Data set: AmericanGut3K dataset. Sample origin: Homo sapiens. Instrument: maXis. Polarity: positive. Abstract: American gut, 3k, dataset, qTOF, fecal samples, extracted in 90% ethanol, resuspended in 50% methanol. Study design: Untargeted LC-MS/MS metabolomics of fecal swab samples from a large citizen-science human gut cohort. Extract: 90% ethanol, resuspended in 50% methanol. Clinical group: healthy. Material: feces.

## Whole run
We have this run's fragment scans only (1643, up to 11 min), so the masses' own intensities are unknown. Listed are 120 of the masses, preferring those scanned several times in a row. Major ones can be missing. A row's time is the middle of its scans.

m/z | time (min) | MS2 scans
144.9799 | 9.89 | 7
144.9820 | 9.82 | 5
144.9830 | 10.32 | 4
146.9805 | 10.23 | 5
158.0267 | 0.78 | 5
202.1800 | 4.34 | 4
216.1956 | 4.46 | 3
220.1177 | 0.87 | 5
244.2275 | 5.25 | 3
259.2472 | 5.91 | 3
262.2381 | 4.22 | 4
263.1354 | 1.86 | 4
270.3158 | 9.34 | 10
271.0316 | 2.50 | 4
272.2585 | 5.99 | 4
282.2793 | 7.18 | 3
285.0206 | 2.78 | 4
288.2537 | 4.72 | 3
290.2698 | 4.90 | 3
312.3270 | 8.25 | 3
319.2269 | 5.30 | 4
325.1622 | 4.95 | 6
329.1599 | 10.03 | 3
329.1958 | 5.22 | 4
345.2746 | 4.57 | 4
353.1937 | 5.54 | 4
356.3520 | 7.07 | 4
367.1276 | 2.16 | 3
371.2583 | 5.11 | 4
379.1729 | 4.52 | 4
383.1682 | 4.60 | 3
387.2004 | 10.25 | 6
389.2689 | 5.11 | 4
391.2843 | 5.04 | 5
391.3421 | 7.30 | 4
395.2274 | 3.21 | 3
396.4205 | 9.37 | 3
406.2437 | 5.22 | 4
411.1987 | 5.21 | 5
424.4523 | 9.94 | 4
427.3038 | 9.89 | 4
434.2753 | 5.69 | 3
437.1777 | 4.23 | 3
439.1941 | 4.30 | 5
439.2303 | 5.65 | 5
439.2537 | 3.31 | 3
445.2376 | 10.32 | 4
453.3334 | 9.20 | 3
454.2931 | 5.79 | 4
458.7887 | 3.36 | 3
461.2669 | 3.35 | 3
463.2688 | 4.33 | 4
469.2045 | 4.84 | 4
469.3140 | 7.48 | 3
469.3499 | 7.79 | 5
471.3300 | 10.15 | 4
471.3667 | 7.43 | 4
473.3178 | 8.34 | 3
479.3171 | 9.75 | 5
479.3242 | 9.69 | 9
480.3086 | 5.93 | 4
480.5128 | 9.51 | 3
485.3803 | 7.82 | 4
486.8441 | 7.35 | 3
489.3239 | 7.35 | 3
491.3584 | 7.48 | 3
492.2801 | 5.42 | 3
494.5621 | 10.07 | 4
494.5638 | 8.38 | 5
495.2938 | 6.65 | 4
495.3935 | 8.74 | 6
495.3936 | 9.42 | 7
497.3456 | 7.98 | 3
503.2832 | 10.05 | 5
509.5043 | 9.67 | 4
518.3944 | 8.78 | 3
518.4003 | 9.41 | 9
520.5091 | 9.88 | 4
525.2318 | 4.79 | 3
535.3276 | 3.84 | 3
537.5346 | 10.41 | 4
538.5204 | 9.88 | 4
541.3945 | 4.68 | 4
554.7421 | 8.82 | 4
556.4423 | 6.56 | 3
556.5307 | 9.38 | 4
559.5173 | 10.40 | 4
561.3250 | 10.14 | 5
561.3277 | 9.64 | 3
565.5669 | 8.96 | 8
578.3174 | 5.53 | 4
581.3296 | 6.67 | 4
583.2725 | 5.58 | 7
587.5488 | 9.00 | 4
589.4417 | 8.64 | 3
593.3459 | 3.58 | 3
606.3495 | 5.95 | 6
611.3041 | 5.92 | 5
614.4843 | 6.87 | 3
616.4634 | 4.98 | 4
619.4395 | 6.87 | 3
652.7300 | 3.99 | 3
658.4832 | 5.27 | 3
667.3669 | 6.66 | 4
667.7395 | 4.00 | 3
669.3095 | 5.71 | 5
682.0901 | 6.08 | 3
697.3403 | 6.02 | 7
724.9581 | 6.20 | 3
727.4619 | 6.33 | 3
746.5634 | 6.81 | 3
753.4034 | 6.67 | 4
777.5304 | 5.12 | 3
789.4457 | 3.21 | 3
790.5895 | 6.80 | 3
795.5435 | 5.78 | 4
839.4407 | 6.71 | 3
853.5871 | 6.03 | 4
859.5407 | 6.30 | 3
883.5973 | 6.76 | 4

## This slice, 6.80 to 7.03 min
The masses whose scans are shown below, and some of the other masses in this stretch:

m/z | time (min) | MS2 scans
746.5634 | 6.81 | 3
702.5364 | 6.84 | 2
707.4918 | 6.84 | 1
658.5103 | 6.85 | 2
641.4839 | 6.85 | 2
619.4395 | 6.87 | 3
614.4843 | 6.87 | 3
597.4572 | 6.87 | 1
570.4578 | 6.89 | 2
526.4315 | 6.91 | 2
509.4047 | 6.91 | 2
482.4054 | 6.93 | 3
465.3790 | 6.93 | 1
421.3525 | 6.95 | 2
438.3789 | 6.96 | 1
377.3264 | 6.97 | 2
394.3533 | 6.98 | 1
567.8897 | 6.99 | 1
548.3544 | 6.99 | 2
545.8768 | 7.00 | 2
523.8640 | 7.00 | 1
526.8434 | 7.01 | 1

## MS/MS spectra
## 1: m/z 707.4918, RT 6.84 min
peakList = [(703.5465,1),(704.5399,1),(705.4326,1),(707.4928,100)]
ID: Tentative composition C35H72NaO12+. Another ion of the same compound would help confirm this.

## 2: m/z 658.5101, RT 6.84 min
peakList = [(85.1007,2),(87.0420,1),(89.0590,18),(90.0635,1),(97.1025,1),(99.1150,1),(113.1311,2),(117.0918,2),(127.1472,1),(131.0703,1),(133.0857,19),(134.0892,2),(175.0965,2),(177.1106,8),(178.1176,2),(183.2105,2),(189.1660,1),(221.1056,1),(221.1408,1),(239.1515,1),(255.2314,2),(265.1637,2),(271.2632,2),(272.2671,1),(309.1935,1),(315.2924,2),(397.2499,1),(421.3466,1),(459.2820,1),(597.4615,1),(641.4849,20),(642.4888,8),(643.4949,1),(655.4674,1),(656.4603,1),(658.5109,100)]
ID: Tentatively C13-Alcohol-10-ethoxylate, CCCCCCCCCCCCCOCCOCCOCCOCCOCCOCCOCCOCCOCCOCCO or a related isomer (C33H68O11, [M+NH4]+). Confidence 0.52.
Peak formulas, by exact mass: 85.1007 C6H13+ | 89.0590 C4H9O2+ | 127.1472 C9H19+ | 131.0703 C6H11O3+ | 175.0965 C8H15O4+ | 183.2105 C13H27+ | 255.2314 C16H31O2+ | 265.1637 C12H25O6+ | 271.2632 C17H35O2+ | 315.2924 C22H37N+• | 459.2820 C20H43O11+ | 641.4849 C33H69O11+ (NH3 lost) | 658.5109 C33H72NO11+ (precursor)
Chance of each structure for C33H68O11 [M+NH4]+: C13-Alcohol-10-ethoxylate, CCCCCCCCCCCCCOCCOCCOCCOCCOCCOCCOCCOCCOCCOCCO, p=40% | CC(C)CCCCCCCCCCOCCOCCOCCOCCOCCOCCOCCOCCOCCOCCO, p=7% | not listed, p=53%

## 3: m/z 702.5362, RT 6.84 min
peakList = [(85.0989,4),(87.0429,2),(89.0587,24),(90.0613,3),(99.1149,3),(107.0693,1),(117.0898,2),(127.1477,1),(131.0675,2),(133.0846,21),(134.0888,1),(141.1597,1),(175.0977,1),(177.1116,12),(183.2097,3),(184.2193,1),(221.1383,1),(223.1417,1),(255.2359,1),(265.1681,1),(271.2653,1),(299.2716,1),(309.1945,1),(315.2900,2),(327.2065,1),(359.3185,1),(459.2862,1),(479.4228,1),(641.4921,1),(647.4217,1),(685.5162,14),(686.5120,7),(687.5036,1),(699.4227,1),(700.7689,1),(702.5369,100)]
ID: Tentatively CCCCCCCCCCCCCOCCOCCOCCOCCOCCOCCOCCOCCOCCOCCOCCO or a related isomer (C35H72O12, [M+NH4]+). Confidence 0.51.
Peak formulas, by exact mass: 87.0429 C4H7O2+ | 89.0587 C4H9O2+ | 107.0693 C4H11O3+ | 117.0898 C6H13O2+ | 127.1477 C9H19+ | 183.2097 C13H27+ | 221.1383 C10H21O5+ | 315.2900 C19H39O3+ | 702.5369 C35H76NO12+ (precursor)
Chance of each structure for C35H72O12 [M+NH4]+: CCCCCCCCCCCCCOCCOCCOCCOCCOCCOCCOCCOCCOCCOCCOCCO, p=41% | CC(C)CCCCCCCCCCOCCOCCOCCOCCOCCOCCOCCOCCOCCOCCOCCO, p=7% | not listed, p=52%

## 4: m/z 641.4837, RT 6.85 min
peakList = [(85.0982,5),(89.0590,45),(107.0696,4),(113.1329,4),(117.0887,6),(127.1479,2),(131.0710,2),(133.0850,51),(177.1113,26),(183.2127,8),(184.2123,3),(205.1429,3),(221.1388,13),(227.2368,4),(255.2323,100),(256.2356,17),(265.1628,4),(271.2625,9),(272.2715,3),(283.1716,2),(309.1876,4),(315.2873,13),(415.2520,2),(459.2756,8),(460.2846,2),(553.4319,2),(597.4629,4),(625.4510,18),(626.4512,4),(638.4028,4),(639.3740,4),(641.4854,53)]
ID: Appears at about the same time as scan 2, and the two masses fit one molecule, C33H68O11, as [M+NH4]+ there and [M+H]+ here. That would make the ion C33H69O11+.
Peak formulas, by exact mass: 89.0590 C4H9O2+ | 107.0696 C4H11O3+ | 113.1329 C8H17+ | 221.1388 C10H21O5+ | 227.2368 C15H31O+ | 255.2323 C16H31O2+ | 265.1628 C12H25O6+ | 271.2625 C17H35O2+ | 315.2873 C19H39O3+ | 625.4510 C32H65O11+ (CH4 lost) | 641.4854 C33H69O11+ (precursor)
Chance of each structure for C33H68O11 [M+H]+: C13-Alcohol-10-ethoxylate, CCCCCCCCCCCCCOCCOCCOCCOCCOCCOCCOCCOCCOCCOCCO, p=46% | not listed, p=54%

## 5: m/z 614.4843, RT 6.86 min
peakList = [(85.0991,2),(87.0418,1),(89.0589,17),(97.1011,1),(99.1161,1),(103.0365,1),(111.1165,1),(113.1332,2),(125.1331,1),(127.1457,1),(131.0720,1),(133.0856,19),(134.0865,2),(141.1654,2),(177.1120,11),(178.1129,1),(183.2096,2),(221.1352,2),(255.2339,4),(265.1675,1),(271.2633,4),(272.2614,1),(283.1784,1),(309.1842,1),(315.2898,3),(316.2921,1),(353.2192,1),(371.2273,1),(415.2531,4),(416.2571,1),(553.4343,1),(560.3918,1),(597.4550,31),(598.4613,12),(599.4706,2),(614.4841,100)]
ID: Tentatively CCCCCCCCCCCCCOCCOCCOCCOCCOCCOCCOCCOCCOCCO or a related isomer (C31H64O10, [M+NH4]+). Confidence 0.51.
Peak formulas, by exact mass: 89.0589 C4H9O2+ | 113.1332 C8H17+ | 183.2096 C13H27+ | 271.2633 C17H35O2+ | 315.2898 C19H39O3+ | 415.2531 C18H39O10+ | 597.4550 C31H65O10+ (NH3 lost) | 614.4841 C31H68NO10+ (precursor)
Chance of each structure for C31H64O10 [M+NH4]+: CCCCCCCCCCCCCOCCOCCOCCOCCOCCOCCOCCOCCOCCO, p=37% | CC(C)CCCCCCCCCCOCCOCCOCCOCCOCCOCCOCCOCCOCCO, p=6% | CCCCCCCCCCC(C)COCCOCCOCCOCCOCCOCCOCCOCCOCCO, p=4% | not listed, p=53%

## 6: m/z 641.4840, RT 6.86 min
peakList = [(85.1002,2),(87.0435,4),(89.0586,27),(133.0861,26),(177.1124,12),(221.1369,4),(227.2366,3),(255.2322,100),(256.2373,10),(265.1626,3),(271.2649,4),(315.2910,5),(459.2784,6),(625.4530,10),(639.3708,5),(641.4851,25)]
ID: Appears at about the same time as scan 2, and together they fit one molecule, C33H68O11, as [M+NH4]+ there and [M+H]+ here. So this ion is probably C33H69O11+.
Peak formulas, by exact mass: 89.0586 C4H9O2+ | 221.1369 C10H21O5+ | 255.2322 C16H31O2+ | 459.2784 C20H43O11+ | 625.4530 C32H65O11+ (CH4 lost) | 641.4851 C33H69O11+ (precursor)
Chance of each structure for C33H68O11 [M+H]+: C13-Alcohol-10-ethoxylate, CCCCCCCCCCCCCOCCOCCOCCOCCOCCOCCOCCOCCOCCOCCO, p=46% | not listed, p=54%

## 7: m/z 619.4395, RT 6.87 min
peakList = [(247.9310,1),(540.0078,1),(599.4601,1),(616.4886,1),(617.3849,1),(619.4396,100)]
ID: Comes out with scan 5, and together they fit one molecule, C31H64O10, as [M+NH4]+ there and [M+Na]+ here. So this ion is probably C31H64NaO10+.

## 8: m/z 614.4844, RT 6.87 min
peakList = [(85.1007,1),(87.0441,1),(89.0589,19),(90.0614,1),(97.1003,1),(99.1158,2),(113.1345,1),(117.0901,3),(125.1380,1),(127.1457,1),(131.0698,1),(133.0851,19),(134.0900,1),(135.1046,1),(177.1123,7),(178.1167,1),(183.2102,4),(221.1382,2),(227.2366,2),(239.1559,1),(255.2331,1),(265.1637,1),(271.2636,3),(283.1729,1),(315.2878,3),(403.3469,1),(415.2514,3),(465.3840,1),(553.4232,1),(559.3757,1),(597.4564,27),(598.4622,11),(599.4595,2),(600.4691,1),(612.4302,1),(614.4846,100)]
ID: Tentatively CCCCCCCCCCCCCOCCOCCOCCOCCOCCOCCOCCOCCOCCO or a related isomer (C31H64O10, [M+NH4]+). Confidence 0.51. Likely class: Organooxygen compounds.
Peak formulas, by exact mass: 85.1007 C6H13+ | 89.0589 C4H9O2+ | 99.1158 C7H15+ | 117.0901 C6H13O2+ | 183.2102 C13H27+ | 221.1382 C10H21O5+ | 227.2366 C15H31O+ | 271.2636 C17H35O2+ | 315.2878 C19H39O3+ | 415.2514 C18H39O10+ | 597.4564 C31H65O10+ (NH3 lost) | 614.4846 C31H68NO10+ (precursor)
Chance of each structure for C31H64O10 [M+NH4]+: CCCCCCCCCCCCCOCCOCCOCCOCCOCCOCCOCCOCCOCCO, p=37% | CC(C)CCCCCCCCCCOCCOCCOCCOCCOCCOCCOCCOCCOCCO, p=6% | CCCCCCCCCCC(C)COCCOCCOCCOCCOCCOCCOCCOCCOCCO, p=4% | not listed, p=53%

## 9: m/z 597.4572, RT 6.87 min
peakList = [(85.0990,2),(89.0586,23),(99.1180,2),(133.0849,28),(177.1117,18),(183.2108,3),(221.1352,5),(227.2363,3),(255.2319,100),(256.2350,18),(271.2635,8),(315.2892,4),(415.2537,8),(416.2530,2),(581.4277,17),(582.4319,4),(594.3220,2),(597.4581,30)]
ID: Appears at about the same time as scan 5, and the two masses fit one molecule, C31H64O10, as [M+NH4]+ there and [M+H]+ here. The ion is then C31H65O10+.
Peak formulas, by exact mass: 89.0586 C4H9O2+ | 255.2319 C16H31O2+ | 271.2635 C17H35O2+ | 315.2892 C19H39O3+ | 415.2537 C18H39O10+ | 581.4277 C30H61O10+ (CH4 lost) | 597.4581 C31H65O10+ (precursor)
Chance of each structure for C31H64O10 [M+H]+: CCCCCCCCCCCCCOCCOCCOCCOCCOCCOCCOCCOCCOCCO, p=11% | COCCCCCCC(OC)C(CCCCCCCCOCCOCCOCCOCCOCCOCCO)OC, p=8% | CCCCCCCC(CCCCC)OCCOCCOCCOCCOCCOCCOCCOCCOCCO, p=3% | not listed, p=78%

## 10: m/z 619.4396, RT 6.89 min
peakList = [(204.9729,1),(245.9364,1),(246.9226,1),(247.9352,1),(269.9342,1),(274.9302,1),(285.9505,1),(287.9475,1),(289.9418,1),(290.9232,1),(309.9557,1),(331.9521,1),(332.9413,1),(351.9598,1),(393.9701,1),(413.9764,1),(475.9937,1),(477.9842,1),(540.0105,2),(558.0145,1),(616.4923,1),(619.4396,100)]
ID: Appears at about the same time as scan 5, and together they fit one molecule, C31H64O10, as [M+NH4]+ there and [M+Na]+ here. The ion is then C31H64NaO10+.

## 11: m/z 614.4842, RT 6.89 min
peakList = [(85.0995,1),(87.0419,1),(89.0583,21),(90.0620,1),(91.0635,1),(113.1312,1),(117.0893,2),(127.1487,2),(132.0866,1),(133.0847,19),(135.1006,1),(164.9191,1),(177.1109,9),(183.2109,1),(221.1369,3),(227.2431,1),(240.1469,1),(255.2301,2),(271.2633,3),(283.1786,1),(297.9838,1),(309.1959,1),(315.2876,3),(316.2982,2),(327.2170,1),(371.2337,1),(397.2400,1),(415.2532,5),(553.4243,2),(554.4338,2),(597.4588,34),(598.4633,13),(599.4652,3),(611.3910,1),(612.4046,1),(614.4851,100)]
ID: Tentatively CCCCCCCCCCCCCOCCOCCOCCOCCOCCOCCOCCOCCOCCO or a related isomer (C31H64O10, [M+NH4]+). Confidence 0.51.
Peak formulas, by exact mass: 127.1487 C9H19+ | 221.1369 C10H21O5+ | 255.2301 C16H31O2+ | 271.2633 C17H35O2+ | 315.2876 C19H39O3+ | 316.2982 C22H38N+ | 415.2532 C18H39O10+ | 597.4588 C31H65O10+ (NH3 lost) | 614.4851 C31H68NO10+ (precursor)
Chance of each structure for C31H64O10 [M+NH4]+: CCCCCCCCCCCCCOCCOCCOCCOCCOCCOCCOCCOCCOCCO, p=37% | CC(C)CCCCCCCCCCOCCOCCOCCOCCOCCOCCOCCOCCOCCO, p=6% | CCCCCCCCCCC(C)COCCOCCOCCOCCOCCOCCOCCOCCOCCO, p=4% | not listed, p=53%

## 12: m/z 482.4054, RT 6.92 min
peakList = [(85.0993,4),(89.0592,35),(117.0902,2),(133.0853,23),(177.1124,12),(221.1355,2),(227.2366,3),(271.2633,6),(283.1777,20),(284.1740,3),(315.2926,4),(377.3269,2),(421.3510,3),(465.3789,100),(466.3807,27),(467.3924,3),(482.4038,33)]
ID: Likely formula C25H52O7 ([M+NH4]+, ion C25H56NO7+). Confidence 0.90.
Peak formulas, by exact mass: 465.3789 C25H53O7+ (NH3 lost) | 482.4038 C25H56NO7+ (precursor)
Chance of each structure for C25H52O7 [M+NH4]+: CCCCCCCCCCCCCOCCOCCOCCOCCOCCOCCO, p=33% | CC(C)CCCCCCCCCCOCCOCCOCCOCCOCCOCCO, p=15% | not listed, p=52%

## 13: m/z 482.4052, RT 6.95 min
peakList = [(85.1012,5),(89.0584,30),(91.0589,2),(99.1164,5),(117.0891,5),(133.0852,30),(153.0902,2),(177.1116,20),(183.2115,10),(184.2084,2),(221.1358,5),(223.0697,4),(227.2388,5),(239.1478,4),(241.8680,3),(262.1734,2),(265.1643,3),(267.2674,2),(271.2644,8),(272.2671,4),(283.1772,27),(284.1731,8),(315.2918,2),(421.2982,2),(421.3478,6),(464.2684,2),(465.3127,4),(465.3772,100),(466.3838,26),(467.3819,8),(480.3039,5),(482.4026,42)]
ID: Tentative composition C25H56NO7+. Another ion of the same compound would help confirm this. Confidence 0.77.
Peak formulas, by exact mass: 85.1012 C6H13+ | 99.1164 C7H15+ | 183.2115 C13H27+ | 465.3772 C25H53O7+ (NH3 lost) | 482.4026 C25H56NO7+ (precursor)

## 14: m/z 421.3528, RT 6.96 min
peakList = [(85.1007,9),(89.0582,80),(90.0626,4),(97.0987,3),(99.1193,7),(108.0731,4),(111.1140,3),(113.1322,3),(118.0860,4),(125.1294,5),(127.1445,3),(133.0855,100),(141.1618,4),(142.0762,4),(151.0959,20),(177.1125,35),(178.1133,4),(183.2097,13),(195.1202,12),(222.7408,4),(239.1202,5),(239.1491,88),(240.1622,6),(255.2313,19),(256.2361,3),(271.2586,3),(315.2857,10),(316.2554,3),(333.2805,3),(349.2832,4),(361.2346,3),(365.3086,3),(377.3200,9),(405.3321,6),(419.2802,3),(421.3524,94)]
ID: Likely formula C23H48O6 ([M+H]+, ion C23H49O6+). A better scan would help confirm this. Confidence 0.91.
Peak formulas, by exact mass: 85.1007 C6H13+ | 151.0959 C6H15O4+ | 183.2097 C13H27+ | 239.1491 C10H23O6+ | 421.3524 C23H49O6+ (precursor)
Chance of each structure for C23H48O6 [M+H]+: 2-[2-[2-[2-(2-tridecoxyethoxy)ethoxy]ethoxy]ethoxy]ethanol, CCCCCCCCCCCCCOCCOCCOCCOCCOCCO, p=44% | not listed, p=56%

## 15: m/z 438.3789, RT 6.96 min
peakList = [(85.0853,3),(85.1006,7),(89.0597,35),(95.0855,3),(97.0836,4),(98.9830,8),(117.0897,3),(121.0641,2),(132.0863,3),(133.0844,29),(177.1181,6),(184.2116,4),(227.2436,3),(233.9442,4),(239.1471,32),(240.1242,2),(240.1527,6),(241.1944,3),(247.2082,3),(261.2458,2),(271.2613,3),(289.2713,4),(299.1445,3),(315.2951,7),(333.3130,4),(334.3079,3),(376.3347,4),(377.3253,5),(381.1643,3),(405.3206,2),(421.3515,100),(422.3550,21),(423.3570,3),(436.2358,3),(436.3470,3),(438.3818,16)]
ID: Appears at about the same time as scan 14, and together they fit one molecule, C23H48O6, as [M+H]+ there and [M+NH4]+ here. That would make the ion C23H52NO6+.
Peak formulas, by exact mass: 85.1006 C6H13+ | 239.1471 C10H23O6+ | 377.3253 C21H45O5+ (C2H7NO lost) | 421.3515 C23H49O6+ (NH3 lost) | 438.3818 C23H52NO6+ (precursor)
Chance of each structure for C23H48O6 [M+NH4]+: 2-[2-[2-[2-(2-tridecoxyethoxy)ethoxy]ethoxy]ethoxy]ethanol, CCCCCCCCCCCCCOCCOCCOCCOCCOCCO, p=10% | CCCCCCCCCCCC(C)OCCOCCOCCOCCOCCO (in silico), p=6% | not listed, p=84%

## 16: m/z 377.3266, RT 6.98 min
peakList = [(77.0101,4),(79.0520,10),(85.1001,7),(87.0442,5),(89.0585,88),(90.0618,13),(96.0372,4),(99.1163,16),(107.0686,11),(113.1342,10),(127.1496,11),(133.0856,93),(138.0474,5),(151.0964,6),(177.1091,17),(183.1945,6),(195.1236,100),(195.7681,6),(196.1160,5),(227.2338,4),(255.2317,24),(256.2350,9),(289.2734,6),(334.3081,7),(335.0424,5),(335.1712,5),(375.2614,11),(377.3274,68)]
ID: Composition C21H45O5+; not identified further. A better scan would help confirm this.

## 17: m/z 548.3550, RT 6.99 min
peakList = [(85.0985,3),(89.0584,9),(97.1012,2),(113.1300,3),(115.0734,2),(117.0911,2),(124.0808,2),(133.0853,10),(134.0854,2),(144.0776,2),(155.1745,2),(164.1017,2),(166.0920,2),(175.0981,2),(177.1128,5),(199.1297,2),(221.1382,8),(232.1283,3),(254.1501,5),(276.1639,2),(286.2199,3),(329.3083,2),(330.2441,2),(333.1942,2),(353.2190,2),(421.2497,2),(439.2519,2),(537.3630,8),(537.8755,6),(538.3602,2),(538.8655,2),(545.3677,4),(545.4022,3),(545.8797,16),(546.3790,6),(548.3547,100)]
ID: By mass alone: 117.0911 C6H13O2+, 97.1012 C7H13+. No formula scored well. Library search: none.

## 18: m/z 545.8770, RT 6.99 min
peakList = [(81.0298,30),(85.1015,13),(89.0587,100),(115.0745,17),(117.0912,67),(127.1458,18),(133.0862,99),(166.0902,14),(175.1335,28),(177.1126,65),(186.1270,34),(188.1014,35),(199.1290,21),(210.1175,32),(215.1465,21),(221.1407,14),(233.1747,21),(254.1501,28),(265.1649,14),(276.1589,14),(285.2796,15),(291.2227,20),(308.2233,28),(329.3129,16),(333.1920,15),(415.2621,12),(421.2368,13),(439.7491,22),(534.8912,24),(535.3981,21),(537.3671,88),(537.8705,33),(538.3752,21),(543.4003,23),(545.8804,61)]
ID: By mass alone: 117.0912 C6H13O2+, 89.0587 C4H9O2+, 85.1015 C6H13+. Possible markers: 89.0587 (polyethylene glycol unit). No formula scored well. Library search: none.

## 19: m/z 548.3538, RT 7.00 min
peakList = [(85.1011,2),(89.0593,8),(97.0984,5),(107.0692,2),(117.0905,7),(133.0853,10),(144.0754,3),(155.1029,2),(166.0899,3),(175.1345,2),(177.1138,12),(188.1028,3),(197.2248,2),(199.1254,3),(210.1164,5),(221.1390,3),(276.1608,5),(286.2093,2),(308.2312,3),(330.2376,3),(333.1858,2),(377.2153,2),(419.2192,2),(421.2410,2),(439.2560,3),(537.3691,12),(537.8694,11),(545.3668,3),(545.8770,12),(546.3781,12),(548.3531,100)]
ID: By mass alone: 144.0754 C5H10N3O2+, 107.0692 C4H11O3+, 89.0593 C4H9O2+, 85.1011 C6H13+. Possible markers: 89.0593 (polyethylene glycol unit). No formula scored well. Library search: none.

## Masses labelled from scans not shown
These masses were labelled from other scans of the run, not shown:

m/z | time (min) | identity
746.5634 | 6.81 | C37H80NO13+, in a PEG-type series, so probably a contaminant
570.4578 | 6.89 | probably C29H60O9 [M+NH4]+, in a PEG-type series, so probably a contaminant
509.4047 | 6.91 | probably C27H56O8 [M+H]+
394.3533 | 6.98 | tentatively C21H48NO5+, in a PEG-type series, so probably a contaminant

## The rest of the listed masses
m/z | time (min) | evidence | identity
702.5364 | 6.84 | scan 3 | tentatively CCCCCCCCCCCCCOCCOCCOCCOCCOCCOCCOCCOCCOCCOCCOCCO or an isomer, C35H72O12 [M+NH4]+, usually a lab contaminant
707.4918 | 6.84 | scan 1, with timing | probably [M+Na]+ of the molecule that gives 702.5364 (C35H72O12), usually a lab contaminant
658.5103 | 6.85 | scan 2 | tentatively C13-Alcohol-10-ethoxylate or an isomer, C33H68O11 [M+NH4]+, usually a lab contaminant
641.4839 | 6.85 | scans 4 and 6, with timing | probably [M+H]+ of the molecule that gives 658.5103 (tentatively C13-Alcohol-10-ethoxylate or an isomer), usually a lab contaminant
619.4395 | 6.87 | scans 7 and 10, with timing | probably [M+Na]+ of the molecule that gives 614.4843 (tentatively CCCCCCCCCCCCCOCCOCCOCCOCCOCCOCCOCCOCCOCCO or an isomer), usually a lab contaminant
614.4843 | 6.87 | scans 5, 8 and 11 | tentatively CCCCCCCCCCCCCOCCOCCOCCOCCOCCOCCOCCOCCOCCO or an isomer, C31H64O10 [M+NH4]+, usually a lab contaminant
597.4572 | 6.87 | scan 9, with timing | probably [M+H]+ of the molecule that gives 614.4843 (tentatively CCCCCCCCCCCCCOCCOCCOCCOCCOCCOCCOCCOCCOCCO or an isomer), usually a lab contaminant
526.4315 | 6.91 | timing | probably [M+NH4]+ of the molecule that gives 509.4047 (C27H56O8)
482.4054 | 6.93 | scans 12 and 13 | probably C25H52O7 [M+NH4]+, in a PEG-type series, so probably a contaminant
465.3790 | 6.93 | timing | probably [M+H]+ of the molecule that gives 482.4054 (C25H52O7), in a PEG-type series, so probably a contaminant
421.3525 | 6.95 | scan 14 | probably C23H48O6 [M+H]+
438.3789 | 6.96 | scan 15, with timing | probably [M+NH4]+ of the molecule that gives 421.3525 (C23H48O6)
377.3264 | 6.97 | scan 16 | probably C21H45O5+
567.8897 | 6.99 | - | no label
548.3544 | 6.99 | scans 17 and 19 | no label
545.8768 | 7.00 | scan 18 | no label
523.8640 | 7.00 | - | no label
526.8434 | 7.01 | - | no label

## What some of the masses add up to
- At 6.84 min, 2 masses probably come from one molecule, tentatively CCCCCCCCCCCCCOCCOCCOCCOCCOCCOCCOCCOCCOCCOCCOCCO or an isomer (C35H72O12), usually a lab contaminant: 702.5364 [M+NH4]+ and 707.4918 [M+Na]+.
- At 6.85 min, 2 masses probably come from one molecule, tentatively C13-Alcohol-10-ethoxylate or an isomer (C33H68O11), usually a lab contaminant: 658.5103 [M+NH4]+ and 641.4839 [M+H]+.
- At 6.87 min, 3 masses probably come from one molecule, tentatively CCCCCCCCCCCCCOCCOCCOCCOCCOCCOCCOCCOCCOCCO or an isomer (C31H64O10), usually a lab contaminant: 614.4843 [M+NH4]+, 597.4572 [M+H]+ and 619.4395 [M+Na]+.
- At 6.91 min, 2 masses probably come from one molecule, C27H56O8: 509.4047 [M+H]+ and 526.4315 [M+NH4]+.
- At 6.93 min, 2 masses probably come from one molecule, C25H52O7, in a PEG-type series, so probably a contaminant: 482.4054 [M+NH4]+ and 465.3790 [M+H]+.
- At 6.95 min, 2 masses probably come from one molecule, C23H48O6: 421.3525 [M+H]+ and 438.3789 [M+NH4]+.